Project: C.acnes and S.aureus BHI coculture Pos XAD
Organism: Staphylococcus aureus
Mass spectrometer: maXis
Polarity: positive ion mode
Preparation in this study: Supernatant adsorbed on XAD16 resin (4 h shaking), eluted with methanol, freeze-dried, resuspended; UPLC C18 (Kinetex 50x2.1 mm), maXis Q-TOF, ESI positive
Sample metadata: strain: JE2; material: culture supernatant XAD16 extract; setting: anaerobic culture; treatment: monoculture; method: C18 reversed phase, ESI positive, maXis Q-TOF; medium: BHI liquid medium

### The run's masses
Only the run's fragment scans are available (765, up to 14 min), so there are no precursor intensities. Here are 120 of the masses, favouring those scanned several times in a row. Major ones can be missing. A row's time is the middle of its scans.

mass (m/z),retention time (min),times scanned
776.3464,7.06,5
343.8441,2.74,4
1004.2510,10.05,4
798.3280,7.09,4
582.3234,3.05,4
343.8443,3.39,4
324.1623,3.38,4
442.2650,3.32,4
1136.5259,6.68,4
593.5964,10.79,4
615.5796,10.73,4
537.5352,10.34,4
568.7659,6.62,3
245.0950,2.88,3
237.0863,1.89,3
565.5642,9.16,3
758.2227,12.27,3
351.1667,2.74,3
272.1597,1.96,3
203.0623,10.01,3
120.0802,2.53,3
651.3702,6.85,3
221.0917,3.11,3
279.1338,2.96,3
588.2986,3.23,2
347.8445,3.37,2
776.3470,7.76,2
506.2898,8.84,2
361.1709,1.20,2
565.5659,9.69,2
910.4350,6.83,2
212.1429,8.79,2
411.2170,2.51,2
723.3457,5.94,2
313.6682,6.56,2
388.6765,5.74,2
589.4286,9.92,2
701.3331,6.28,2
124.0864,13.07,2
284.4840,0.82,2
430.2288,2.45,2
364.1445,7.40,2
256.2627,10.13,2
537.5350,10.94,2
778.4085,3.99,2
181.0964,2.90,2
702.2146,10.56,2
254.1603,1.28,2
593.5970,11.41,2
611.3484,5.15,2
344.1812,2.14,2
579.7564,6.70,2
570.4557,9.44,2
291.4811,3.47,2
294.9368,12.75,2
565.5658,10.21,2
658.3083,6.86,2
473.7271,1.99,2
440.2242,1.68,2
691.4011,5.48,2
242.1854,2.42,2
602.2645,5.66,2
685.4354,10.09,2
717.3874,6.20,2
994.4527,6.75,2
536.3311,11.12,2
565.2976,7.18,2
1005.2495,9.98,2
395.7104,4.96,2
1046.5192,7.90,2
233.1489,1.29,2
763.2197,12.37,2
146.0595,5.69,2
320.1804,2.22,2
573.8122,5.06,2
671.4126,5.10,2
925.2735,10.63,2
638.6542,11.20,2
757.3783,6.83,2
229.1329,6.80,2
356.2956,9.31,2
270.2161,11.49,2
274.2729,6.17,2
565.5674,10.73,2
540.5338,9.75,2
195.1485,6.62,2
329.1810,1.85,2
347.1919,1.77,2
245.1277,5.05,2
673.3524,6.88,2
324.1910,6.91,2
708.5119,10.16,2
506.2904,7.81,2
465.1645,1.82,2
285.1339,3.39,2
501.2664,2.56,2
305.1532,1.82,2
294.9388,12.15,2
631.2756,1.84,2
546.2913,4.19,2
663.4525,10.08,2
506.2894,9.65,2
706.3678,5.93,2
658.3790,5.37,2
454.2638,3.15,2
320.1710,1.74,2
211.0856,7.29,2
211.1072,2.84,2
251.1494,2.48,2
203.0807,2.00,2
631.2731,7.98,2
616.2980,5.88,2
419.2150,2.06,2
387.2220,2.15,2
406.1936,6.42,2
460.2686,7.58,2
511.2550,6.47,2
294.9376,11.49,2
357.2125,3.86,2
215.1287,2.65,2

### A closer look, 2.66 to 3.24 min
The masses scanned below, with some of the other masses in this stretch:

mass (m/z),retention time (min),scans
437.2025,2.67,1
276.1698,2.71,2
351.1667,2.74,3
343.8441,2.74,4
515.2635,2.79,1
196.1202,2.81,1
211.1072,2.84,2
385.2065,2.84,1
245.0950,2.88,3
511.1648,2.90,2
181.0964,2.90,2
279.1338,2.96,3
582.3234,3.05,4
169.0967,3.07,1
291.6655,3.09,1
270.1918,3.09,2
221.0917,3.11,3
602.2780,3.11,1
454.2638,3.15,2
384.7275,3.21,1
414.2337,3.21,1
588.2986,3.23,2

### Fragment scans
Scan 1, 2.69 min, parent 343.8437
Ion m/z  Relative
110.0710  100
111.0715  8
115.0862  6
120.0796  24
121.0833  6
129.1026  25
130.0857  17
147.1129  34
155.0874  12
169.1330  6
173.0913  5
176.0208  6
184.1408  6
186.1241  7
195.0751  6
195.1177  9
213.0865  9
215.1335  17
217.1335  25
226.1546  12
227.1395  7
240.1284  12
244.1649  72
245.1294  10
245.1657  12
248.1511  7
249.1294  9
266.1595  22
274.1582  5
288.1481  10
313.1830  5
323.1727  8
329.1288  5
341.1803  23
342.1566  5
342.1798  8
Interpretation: Small ions: 130.0857 C6H12NO2+, 115.0862 C5H11N2O+, 110.0710 C5H8N3+. Often a marker: 110.0710 (histidine immonium); isomers are possible.

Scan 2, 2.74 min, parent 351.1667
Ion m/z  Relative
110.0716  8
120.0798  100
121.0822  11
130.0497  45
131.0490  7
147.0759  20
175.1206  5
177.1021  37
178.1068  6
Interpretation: Tentatively Gly-Phe-Gln, NCC(=O)NC(Cc1ccccc1)C(=O)NC(CCC(N)=O)C(=O)O or a related isomer (C16H22N4O5, [M+H]+). Estimated probability 0.68.
Peak formulas, by exact mass: m/z 110.0716 C5H8N3+ | m/z 120.0798 C8H10N+ | m/z 130.0497 C5H8NO3+ | m/z 131.0490 C9H7O+ | m/z 147.0759 C5H11N2O3+ | m/z 177.1021 C10H13N2O+

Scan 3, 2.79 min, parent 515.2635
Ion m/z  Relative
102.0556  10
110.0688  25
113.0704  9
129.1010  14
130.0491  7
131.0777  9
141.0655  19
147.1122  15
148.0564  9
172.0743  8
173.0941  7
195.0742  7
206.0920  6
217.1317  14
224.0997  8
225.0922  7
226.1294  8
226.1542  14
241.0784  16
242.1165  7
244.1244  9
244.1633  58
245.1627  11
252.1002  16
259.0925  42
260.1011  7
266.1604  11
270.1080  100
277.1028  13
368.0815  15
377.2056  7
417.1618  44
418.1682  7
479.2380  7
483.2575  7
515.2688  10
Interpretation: Small ions: 147.1122 C6H15N2O2+, 141.0655 C6H9N2O2+, 130.0491 C5H8NO3+, 113.0704 C5H9N2O+.

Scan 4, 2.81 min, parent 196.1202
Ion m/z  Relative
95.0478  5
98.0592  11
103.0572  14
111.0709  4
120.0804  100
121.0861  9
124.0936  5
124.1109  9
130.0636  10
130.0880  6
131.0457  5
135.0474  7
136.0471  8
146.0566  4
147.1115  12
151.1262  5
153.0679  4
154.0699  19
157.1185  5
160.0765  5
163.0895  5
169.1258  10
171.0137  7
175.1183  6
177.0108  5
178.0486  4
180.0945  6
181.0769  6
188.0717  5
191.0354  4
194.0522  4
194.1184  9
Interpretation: Small ions: 124.1109 C8H14N+, 120.0804 C8H10N+. Often a marker: 120.0804 (phenylalanine immonium); isomers are possible.

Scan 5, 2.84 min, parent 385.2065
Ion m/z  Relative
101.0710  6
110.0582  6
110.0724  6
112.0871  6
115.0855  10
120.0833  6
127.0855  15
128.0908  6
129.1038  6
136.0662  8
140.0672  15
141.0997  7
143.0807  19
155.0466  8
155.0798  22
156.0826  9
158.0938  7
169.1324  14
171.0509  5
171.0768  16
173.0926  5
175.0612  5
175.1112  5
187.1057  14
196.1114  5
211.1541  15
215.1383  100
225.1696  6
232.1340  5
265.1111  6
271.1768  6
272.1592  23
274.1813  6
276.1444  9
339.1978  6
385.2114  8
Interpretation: Best ion formula, uncertain: C17H29N4O6+. Estimated probability 0.56.
Peak formulas, by exact mass: m/z 101.0710 C4H9N2O+ | m/z 112.0871 C5H10N3+ | m/z 115.0855 C5H11N2O+ | m/z 127.0855 C6H11N2O+ | m/z 143.0807 C6H11N2O2+ | m/z 169.1324 C9H17N2O+ | m/z 171.0509 C5H7N4O3+ | m/z 175.0612 C8H7N4O+ | m/z 175.1112 C12H15O+ | m/z 196.1114 C14H14N+ | m/z 211.1541 C10H19N4O+ | m/z 215.1383 C10H19N2O3+ | m/z 225.1696 C11H21N4O+ | m/z 272.1592 C12H22N3O4+

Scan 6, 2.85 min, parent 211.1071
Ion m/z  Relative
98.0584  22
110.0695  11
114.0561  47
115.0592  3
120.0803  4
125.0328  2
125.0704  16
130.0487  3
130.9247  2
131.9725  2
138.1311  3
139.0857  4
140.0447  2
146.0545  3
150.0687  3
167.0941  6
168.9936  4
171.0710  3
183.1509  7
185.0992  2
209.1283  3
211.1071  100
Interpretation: Best ion formula, uncertain: C10H15N2O3+. A better scan would help confirm this.

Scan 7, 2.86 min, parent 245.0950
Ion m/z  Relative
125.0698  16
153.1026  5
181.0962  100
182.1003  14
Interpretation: Tentatively Cyclo(L-Pro-OMet), C[S+]([O-])CCC1NC(=O)C2CCCN2C1=O or a related isomer (C10H16N2O3S, [M+H]+). Estimated probability 0.63. Likely class: Carboxylic acids and derivatives.
Peak formulas, by exact mass: m/z 125.0698 C6H9N2O+ | m/z 153.1026 C8H13N2O+ | m/z 181.0962 C9H13N2O2+

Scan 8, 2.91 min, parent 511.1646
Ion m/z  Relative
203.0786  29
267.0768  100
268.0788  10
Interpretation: Comes out with scan 7, and together they fit one molecule, C10H16N2O3S, as [M+H]+ there and [2M+Na]+ here. The ion is then C20H32N4NaO6S2+.
Peak formulas, by exact mass: m/z 203.0786 C9H12N2NaO2+

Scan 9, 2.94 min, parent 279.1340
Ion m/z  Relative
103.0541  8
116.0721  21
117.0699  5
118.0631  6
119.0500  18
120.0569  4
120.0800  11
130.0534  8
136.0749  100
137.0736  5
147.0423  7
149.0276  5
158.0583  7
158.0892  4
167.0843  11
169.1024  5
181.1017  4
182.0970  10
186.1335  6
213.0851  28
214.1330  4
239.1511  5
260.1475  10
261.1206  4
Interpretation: C14H19N2O4+; most likely C14H18N2O4 as [M+H]+. No structure assigned. Estimated probability 0.76. Likely class: Carboxylic acids and derivatives. A better scan would help confirm this.
Peak formulas, by exact mass: m/z 103.0541 C8H7+ | m/z 117.0699 C9H9+ | m/z 120.0800 C8H10N+ | m/z 136.0749 C8H10NO+ | m/z 167.0843 C13H11+

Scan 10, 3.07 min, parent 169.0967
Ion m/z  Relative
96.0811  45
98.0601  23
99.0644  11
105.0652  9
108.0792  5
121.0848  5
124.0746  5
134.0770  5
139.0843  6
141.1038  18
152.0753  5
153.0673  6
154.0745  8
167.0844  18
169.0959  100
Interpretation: The ion is C8H13N2O2+. A better scan would help confirm this.

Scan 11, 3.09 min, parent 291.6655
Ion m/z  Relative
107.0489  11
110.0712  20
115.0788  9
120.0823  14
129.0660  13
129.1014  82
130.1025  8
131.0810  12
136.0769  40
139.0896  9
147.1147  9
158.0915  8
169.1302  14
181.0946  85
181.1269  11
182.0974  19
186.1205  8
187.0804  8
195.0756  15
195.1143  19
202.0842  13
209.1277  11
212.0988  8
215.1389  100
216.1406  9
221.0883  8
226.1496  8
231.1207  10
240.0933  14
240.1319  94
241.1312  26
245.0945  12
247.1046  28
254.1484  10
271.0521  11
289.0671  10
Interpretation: Unknown.

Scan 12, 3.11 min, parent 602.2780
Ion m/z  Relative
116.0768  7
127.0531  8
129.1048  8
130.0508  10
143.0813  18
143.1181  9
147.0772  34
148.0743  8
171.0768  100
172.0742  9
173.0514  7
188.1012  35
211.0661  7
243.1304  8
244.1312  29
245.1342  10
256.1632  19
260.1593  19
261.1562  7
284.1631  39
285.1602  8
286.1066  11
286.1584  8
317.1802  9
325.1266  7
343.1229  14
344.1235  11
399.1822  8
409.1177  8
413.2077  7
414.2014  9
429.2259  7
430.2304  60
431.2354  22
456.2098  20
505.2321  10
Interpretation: C24H40N7O11+; most likely C24H39N7O11 as [M+H]+. No structure assigned. Estimated probability 0.94. Likely class: Carboxylic acids and derivatives.
Peak formulas, by exact mass: m/z 127.0531 C10H7+ | m/z 143.0813 C6H11N2O2+ | m/z 143.1181 C7H15N2O+ | m/z 148.0743 C9H10NO+ | m/z 172.0742 C11H10NO+ | m/z 211.0661 C4H11N4O6+ | m/z 256.1632 C10H20N6O2+• | m/z 260.1593 C11H22N3O4+ | m/z 284.1631 C18H22NO2+ | m/z 317.1802 C13H25N4O5+ | m/z 325.1266 C16H21O7+ | m/z 344.1235 C19H20O6+• | m/z 399.1822 C12H27N6O9+ | m/z 409.1177 C13H21N4O11+ | m/z 414.2014 C22H28N3O5+

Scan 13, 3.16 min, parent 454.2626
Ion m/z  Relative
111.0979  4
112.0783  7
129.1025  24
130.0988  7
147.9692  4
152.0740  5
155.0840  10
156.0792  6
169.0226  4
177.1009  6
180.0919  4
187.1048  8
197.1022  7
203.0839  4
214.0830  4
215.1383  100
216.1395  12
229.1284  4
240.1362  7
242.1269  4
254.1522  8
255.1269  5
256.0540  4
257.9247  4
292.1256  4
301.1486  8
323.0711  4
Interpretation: C21H36N5O6+; most likely C21H35N5O6 as [M+H]+. No structure assigned. Estimated probability 0.89. Likely class: Polypeptides. A better scan would help confirm this.
Possible structures for C21H35N5O6 [M+H]+ (probability): CC(C)C(NC(=O)C1CCCN1C(=O)C(CCCCN)NC(=O)C1CCC(=O)N1)C(=O)O (in silico) 0.18 | other 0.82
Peak formulas, by exact mass: m/z 129.1025 C6H13N2O+ | m/z 155.0840 C12H11+ | m/z 156.0792 C11H10N+ | m/z 177.1009 C10H13N2O+ | m/z 197.1022 C8H13N4O2+ | m/z 203.0839 C16H11+ | m/z 215.1383 C10H19N2O3+ | m/z 229.1284 C9H17N4O3+ | m/z 242.1269 C14H16N3O+ | m/z 301.1486 C12H21N4O5+

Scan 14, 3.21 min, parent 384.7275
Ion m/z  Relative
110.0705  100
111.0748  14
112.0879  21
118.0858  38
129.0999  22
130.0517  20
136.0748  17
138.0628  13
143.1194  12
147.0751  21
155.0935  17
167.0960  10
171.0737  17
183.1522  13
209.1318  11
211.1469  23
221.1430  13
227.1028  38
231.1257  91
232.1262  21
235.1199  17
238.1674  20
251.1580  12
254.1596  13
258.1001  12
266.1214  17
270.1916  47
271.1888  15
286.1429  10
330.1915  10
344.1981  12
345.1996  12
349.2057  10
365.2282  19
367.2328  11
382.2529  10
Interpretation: Small ions: 147.0751 C5H11N2O3+, 118.0858 C5H12NO2+, 110.0705 C5H8N3+. Often a marker: 110.0705 (histidine immonium); isomers are possible.

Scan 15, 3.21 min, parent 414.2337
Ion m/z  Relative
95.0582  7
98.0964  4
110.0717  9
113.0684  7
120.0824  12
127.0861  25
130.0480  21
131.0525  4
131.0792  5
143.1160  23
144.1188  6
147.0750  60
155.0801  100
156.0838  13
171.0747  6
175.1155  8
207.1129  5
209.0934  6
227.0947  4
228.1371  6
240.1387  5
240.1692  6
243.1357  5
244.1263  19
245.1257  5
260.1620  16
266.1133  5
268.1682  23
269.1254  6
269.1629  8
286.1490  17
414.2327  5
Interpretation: Tentatively CC(C)CC(NC(=O)CNC(=O)C1CCCN1)C(=O)NC(CCC(N)=O)C(=O)O or a related isomer (C18H31N5O6, [M+H]+). Estimated probability 0.50.
Possible structures for C18H31N5O6 [M+H]+ (probability): CC(C)CC(NC(=O)CNC(=O)C1CCCN1)C(=O)NC(CCC(N)=O)C(=O)O 0.19 | CCC(C)C(NC(=O)CNC(=O)C1CCCN1)C(=O)NC(CCC(N)=O)C(=O)O (in silico) 0.05 | other 0.76
Peak formulas, by exact mass: m/z 98.0964 C6H12N+ | m/z 110.0717 C5H8N3+ | m/z 127.0861 C6H11N2O+ | m/z 147.0750 C5H11N2O3+ | m/z 155.0801 C7H11N2O2+ | m/z 207.1129 C11H15N2O2+ | m/z 228.1371 C15H18NO+ | m/z 240.1692 C12H22N3O2+ | m/z 260.1620 C14H20N4O+• | m/z 266.1133 C12H16N3O4+ | m/z 268.1682 C16H20N4+• | m/z 269.1629 C17H21N2O+ | m/z 286.1490 C11H20N5O4+ | m/z 414.2327 precursor

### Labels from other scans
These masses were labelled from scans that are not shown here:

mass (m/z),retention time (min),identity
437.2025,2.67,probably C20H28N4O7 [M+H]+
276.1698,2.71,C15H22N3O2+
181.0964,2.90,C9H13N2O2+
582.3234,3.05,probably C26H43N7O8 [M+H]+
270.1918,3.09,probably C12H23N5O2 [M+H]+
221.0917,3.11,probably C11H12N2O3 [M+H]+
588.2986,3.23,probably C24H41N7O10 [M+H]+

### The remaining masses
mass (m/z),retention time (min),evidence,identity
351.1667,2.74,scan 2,"tentatively Gly-Phe-Gln or an isomer, C16H22N4O5 [M+H]+"
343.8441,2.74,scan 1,unassigned
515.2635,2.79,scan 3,unassigned
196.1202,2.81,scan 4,unassigned
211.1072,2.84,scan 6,tentatively C10H15N2O3+
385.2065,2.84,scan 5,tentatively C17H29N4O6+
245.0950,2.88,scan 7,"tentatively Cyclo(L-Pro-OMet) or an isomer, C10H16N2O3S [M+H]+"
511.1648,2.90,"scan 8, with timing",probably [2M+Na]+ of the molecule that gives 245.0950 (tentatively Cyclo(L-Pro-OMet) or an isomer)
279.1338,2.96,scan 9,probably C14H18N2O4 [M+H]+
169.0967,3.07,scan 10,probably C8H13N2O2+
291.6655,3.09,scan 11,unassigned
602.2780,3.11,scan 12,probably C24H39N7O11 [M+H]+
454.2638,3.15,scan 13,probably C21H35N5O6 [M+H]+
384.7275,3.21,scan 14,unassigned
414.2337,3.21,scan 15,"tentatively CC(C)CC(NC(=O)CNC(=O)C1CCCN1)C(=O)NC(CCC(N)=O)C(=O)O or an isomer, C18H31N5O6 [M+H]+"

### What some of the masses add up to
- At 2.88 min, 2 masses probably come from one molecule, tentatively Cyclo(L-Pro-OMet) or an isomer (C10H16N2O3S): 245.0950 [M+H]+ and 511.1648 [2M+Na]+.